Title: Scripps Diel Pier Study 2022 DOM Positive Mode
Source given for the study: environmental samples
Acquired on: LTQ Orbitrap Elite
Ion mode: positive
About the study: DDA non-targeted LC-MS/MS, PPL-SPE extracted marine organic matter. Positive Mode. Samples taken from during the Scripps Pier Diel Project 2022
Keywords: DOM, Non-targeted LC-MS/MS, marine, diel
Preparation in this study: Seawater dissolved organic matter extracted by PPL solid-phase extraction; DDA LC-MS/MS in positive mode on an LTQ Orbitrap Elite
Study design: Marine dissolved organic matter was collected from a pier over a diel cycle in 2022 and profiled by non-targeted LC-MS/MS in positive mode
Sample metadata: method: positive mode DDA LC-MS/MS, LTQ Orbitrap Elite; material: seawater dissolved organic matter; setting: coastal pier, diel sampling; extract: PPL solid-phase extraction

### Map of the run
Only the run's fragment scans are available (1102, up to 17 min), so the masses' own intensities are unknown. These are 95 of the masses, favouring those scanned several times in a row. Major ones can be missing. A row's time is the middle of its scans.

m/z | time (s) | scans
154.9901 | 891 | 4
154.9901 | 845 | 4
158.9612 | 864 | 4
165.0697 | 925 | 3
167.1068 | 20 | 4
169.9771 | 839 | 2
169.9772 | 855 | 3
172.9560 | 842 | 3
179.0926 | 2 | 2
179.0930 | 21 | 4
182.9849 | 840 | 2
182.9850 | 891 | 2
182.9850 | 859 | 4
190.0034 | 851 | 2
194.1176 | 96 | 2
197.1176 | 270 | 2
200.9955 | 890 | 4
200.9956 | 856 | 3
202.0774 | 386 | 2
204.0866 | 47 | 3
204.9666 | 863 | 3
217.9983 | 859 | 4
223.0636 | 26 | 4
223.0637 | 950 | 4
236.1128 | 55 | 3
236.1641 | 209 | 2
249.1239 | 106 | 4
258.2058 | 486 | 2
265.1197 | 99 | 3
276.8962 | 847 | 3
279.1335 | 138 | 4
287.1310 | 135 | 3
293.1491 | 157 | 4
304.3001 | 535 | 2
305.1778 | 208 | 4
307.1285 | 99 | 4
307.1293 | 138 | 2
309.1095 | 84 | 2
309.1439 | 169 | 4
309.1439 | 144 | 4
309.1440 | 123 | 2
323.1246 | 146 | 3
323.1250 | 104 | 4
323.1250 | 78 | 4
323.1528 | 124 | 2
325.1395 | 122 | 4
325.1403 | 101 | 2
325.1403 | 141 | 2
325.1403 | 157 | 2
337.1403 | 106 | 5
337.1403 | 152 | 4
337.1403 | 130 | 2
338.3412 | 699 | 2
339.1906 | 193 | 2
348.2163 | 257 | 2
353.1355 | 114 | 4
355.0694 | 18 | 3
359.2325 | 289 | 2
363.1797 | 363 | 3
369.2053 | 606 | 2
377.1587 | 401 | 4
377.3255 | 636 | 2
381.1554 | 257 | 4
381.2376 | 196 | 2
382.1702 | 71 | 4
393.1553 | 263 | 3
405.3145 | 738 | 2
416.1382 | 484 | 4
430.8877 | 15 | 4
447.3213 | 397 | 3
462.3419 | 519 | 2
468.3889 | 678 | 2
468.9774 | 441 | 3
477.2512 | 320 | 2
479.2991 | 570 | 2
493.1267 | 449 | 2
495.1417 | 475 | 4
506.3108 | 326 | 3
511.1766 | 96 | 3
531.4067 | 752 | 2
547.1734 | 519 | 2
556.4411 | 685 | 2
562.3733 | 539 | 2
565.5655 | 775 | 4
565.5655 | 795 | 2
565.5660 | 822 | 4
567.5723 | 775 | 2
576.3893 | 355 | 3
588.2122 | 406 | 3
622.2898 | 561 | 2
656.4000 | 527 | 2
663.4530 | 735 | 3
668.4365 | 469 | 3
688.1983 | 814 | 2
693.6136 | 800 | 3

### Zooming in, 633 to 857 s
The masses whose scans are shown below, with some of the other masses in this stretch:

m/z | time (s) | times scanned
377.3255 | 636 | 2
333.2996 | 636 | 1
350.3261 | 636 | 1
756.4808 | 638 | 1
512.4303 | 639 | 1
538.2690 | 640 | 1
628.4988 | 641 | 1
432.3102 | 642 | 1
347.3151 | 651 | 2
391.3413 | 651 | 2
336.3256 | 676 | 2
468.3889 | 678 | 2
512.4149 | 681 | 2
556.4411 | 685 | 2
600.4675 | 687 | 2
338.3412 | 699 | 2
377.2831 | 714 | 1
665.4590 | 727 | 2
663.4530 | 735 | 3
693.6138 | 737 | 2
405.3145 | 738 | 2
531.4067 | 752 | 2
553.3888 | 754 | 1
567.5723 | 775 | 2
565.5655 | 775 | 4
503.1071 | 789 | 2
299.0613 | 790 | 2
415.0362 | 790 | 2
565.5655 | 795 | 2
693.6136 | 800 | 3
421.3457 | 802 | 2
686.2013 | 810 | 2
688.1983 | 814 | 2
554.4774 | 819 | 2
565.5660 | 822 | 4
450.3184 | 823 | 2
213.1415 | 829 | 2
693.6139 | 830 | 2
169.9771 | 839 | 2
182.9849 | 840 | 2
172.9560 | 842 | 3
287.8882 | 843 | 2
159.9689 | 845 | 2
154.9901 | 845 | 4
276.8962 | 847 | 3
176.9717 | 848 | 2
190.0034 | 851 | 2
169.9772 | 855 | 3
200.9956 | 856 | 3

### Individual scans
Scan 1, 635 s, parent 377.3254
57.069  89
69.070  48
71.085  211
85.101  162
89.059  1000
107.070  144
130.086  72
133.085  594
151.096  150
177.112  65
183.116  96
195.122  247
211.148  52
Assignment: [M+H]+ of C21H44O5; a weak lead is 2-[2-[2-(2-tridecoxyethoxy)ethoxy]ethoxy]ethanol, CCCCCCCCCCCCCOCCOCCOCCOCCO or something close to it.
Annotated peaks:
- 57.069 = C4H9+
- 69.070 = C5H9+
- 71.085 = C5H11+
- 85.101 = C6H13+
- 107.070 = C4H11O3+
- 151.096 = C6H15O4+
- 195.122 = C8H19O5+ loss of C13H26

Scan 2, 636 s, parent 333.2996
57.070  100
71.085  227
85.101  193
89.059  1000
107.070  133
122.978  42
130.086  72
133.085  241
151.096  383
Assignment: [M+H]+ of C19H40O4; a weak lead is 2-[2-(2-tridecoxyethoxy)ethoxy]ethanol, CCCCCCCCCCCCCOCCOCCOCCO or something close to it. Class: Organooxygen compounds.
Annotated peaks:
- 57.070 = C4H9+
- 71.085 = C5H11+
- 85.101 = C6H13+
- 107.070 = C4H11O3+
- 151.096 = C6H15O4+ loss of C13H26

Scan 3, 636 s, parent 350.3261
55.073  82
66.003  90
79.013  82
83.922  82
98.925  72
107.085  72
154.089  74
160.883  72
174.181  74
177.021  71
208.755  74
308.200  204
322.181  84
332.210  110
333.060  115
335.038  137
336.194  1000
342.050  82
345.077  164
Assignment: The ion is C19H44NO4+. This ion alone may not settle the call.

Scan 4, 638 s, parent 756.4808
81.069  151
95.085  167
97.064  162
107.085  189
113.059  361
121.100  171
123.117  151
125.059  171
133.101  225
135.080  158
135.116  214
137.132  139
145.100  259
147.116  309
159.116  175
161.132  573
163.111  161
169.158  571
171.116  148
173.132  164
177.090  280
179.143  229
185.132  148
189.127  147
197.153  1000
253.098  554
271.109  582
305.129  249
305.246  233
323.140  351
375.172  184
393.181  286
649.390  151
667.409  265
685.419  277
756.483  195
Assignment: Low-mass fragments fit 171.116 C13H15+, 169.158 C11H21O+, 163.111 C11H15O+, 161.132 C12H17+, 159.116 C12H15+, 147.116 C11H15+, 145.100 C11H13+, 137.132 C10H17+, 135.116 C10H15+, 135.080 C9H11O+, 133.101 C10H13+, 125.059 C7H9O2+, 123.117 C9H15+, 121.100 C9H13+, 113.059 C6H9O2+, 107.085 C8H11+, 97.064 C6H9O+, 95.085 C7H11+, 81.069 C6H9+. Formula: undetermined. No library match.

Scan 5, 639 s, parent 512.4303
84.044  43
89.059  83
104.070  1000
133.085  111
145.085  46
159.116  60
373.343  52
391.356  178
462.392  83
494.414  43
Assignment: Likely formula C30H57NO5 ([M+H]+, ion C30H58NO5+).
Annotated peaks:
- 84.044 = C4H6NO+
- 104.070 = C4H10NO2+
- 145.085 = C7H13O3+
- 159.116 = C12H15+
- 391.356 = C26H47O2+ loss of C4H11NO3
- 462.392 = C29H52NO3+

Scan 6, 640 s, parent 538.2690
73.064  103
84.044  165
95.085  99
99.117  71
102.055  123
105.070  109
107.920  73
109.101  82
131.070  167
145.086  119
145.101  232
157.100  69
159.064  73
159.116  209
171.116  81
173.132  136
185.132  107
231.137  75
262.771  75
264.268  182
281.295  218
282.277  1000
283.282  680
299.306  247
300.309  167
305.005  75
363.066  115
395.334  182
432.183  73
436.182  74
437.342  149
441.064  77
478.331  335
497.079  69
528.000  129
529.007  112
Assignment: Low-mass fragments fit 173.132 C13H17+, 171.116 C13H15+, 159.116 C12H15+, 157.100 C12H13+, 145.086 C7H13O3+, 131.070 C6H11O3+, 109.101 C8H13+, 105.070 C8H9+, 102.055 C4H8NO2+, 99.117 C7H15+, 95.085 C7H11+, 84.044 C4H6NO+, 73.064 C4H9O+. Commonly read as 84.044 (glutamate or glutamine fragment), though other structures fit. Formula: undetermined. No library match.

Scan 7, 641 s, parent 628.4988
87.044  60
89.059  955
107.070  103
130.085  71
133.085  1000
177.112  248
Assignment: Likely formula C32H66O10 ([M+NH4]+, ion C32H70NO10+).
Annotated peaks:
- 87.044 = C4H7O2+
- 89.059 = C4H9O2+
- 107.070 = C4H11O3+
- 133.085 = C6H13O3+
- 177.112 = C8H17O4+
Possible structures for C32H66O10 [M+NH4]+ (probability):
- CCCCCCCCCCCCCCOCCOCCOCCOCCOCCOCCOCCOCCOCCO, p=46%
- other, p=54%

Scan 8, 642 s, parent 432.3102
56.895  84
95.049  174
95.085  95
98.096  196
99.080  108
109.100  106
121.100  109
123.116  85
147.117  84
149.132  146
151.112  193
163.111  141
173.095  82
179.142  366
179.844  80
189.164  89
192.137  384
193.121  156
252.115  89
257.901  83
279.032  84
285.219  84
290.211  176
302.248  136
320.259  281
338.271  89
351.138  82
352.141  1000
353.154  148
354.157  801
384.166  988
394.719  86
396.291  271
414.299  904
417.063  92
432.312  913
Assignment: The ion is C26H42NO4+.

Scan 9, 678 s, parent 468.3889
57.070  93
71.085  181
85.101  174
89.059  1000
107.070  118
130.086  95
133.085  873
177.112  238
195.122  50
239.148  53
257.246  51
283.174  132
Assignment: [M+NH4]+ of C24H50O7; a weak lead is Hexaethylene glycol monododecyl ether, CCCCCCCCCCCCOCCOCCOCCOCCOCCOCCO or something close to it. Class: Organooxygen compounds.
Annotated peaks:
- 57.070 = C4H9+
- 71.085 = C5H11+
- 85.101 = C6H13+
- 107.070 = C4H11O3+
- 195.122 = C8H19O5+
- 239.148 = C10H23O6+
- 257.246 = C16H33O2+
- 283.174 = C12H27O7+ loss of C12H27N

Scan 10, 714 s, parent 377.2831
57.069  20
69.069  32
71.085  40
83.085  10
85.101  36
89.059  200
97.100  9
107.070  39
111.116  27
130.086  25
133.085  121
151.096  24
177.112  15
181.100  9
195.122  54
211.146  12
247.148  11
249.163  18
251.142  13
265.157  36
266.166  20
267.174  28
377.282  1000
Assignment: Tentative composition C27H37O+. A better scan would help confirm this.

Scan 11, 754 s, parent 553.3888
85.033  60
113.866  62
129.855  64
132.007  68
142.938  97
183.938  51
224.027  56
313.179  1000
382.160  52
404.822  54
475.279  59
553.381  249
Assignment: Likely CCCCCCCCCCCCOC(=O)CCSCCC(=O)OCCCCCCC(O)CCCCC or a close isomer (C30H58O5S, [M+Na]+). Class: Carboxylic acids and derivatives. This ion alone may not settle the call.
Annotated peaks:
- 313.179 = C15H30NaO3S+
- 553.381 = C30H58NaO5S+ (precursor)

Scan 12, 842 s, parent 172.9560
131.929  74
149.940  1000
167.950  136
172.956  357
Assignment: Reads as inorganic or metal-containing ion.

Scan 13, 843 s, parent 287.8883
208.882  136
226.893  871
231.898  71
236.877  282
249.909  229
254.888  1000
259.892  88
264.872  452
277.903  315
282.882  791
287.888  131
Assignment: Reads as inorganic or metal-containing ion.

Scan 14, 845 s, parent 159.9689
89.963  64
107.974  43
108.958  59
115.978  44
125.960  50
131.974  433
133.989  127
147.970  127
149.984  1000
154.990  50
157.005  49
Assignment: Reads as inorganic or metal-containing ion.

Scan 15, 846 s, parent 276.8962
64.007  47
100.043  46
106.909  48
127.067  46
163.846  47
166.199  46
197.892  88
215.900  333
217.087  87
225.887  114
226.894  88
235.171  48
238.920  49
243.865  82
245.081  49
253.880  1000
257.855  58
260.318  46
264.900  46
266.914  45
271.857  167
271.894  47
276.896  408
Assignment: Reads as inorganic or metal-containing ion.

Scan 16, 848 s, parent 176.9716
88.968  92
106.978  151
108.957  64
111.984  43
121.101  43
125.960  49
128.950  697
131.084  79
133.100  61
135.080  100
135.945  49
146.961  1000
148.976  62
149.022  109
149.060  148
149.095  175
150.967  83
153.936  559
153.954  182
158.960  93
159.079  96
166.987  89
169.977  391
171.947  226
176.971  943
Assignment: Reads as inorganic or metal-containing ion. A better scan would help confirm this.

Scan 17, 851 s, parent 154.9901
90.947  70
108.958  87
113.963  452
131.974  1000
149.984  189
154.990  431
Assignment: Reads as inorganic or metal-containing ion.

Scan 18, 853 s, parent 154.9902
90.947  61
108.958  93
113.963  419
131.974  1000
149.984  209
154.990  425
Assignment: Reads as inorganic or metal-containing ion.

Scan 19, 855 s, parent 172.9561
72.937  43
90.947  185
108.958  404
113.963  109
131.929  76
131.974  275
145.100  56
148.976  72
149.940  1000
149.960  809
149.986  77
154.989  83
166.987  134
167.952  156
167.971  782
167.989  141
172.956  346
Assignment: Reads as inorganic or metal-containing ion.

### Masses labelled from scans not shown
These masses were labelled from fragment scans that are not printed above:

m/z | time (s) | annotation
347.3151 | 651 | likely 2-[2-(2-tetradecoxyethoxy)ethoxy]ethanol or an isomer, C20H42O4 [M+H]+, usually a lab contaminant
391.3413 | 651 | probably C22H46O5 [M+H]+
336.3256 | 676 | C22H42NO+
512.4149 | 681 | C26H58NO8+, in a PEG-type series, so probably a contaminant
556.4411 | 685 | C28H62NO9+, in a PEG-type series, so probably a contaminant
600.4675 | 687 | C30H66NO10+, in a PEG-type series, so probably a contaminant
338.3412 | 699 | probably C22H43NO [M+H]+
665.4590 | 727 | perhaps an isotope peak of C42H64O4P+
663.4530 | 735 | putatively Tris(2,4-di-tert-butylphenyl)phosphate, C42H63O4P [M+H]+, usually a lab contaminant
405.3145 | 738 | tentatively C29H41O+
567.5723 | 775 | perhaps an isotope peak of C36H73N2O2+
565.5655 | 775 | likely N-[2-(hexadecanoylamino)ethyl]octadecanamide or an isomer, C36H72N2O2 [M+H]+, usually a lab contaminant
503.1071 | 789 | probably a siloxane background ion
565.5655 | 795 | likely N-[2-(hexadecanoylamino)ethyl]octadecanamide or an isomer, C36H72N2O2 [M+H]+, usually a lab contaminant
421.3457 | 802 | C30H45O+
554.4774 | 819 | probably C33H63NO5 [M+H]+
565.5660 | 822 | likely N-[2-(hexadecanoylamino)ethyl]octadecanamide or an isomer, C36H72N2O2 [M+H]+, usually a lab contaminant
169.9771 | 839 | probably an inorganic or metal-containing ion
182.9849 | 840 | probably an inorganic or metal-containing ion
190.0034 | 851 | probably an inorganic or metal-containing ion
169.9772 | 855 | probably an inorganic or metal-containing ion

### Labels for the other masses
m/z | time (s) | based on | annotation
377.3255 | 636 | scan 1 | tentatively 2-[2-[2-(2-tridecoxyethoxy)ethoxy]ethoxy]ethanol or an isomer, C21H44O5 [M+H]+, usually a lab contaminant
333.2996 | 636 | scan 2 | tentatively 2-[2-(2-tridecoxyethoxy)ethoxy]ethanol or an isomer, C19H40O4 [M+H]+, usually a lab contaminant
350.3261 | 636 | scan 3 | probably C19H44NO4+
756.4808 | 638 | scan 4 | unknown
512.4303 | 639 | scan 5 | probably C30H57NO5 [M+H]+
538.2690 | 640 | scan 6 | unknown
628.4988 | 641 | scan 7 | probably C32H66O10 [M+NH4]+, in a PEG-type series, so probably a contaminant
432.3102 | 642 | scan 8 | probably C26H42NO4+
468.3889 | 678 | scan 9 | tentatively Hexaethylene glycol monododecyl ether or an isomer, C24H50O7 [M+NH4]+, usually a lab contaminant
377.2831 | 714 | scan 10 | tentatively C27H37O+
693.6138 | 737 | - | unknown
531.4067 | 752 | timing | probably [M+H]+ of the molecule that gives 553.3888 (likely CCCCCCCCCCCCOC(=O)CCSCCC(=O)OCCCCCCC(O)CCCCC or an isomer), usually a lab contaminant
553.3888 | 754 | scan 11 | likely CCCCCCCCCCCCOC(=O)CCSCCC(=O)OCCCCCCC(O)CCCCC or an isomer, C30H58O5S [M+Na]+, usually a lab contaminant
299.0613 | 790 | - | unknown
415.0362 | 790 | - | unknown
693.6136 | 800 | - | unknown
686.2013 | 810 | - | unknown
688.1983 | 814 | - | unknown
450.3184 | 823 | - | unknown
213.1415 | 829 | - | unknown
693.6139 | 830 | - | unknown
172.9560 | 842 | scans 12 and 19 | probably an inorganic or metal-containing ion
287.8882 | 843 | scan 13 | probably an inorganic or metal-containing ion
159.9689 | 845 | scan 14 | probably an inorganic or metal-containing ion
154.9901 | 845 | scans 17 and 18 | probably an inorganic or metal-containing ion
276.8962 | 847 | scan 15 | probably an inorganic or metal-containing ion
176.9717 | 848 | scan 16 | probably an inorganic or metal-containing ion
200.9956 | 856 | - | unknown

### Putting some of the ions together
- At 754 s, 2 masses probably come from one molecule, likely CCCCCCCCCCCCOC(=O)CCSCCC(=O)OCCCCCCC(O)CCCCC or an isomer (C30H58O5S), usually a lab contaminant: 553.3888 [M+Na]+ and 531.4067 [M+H]+.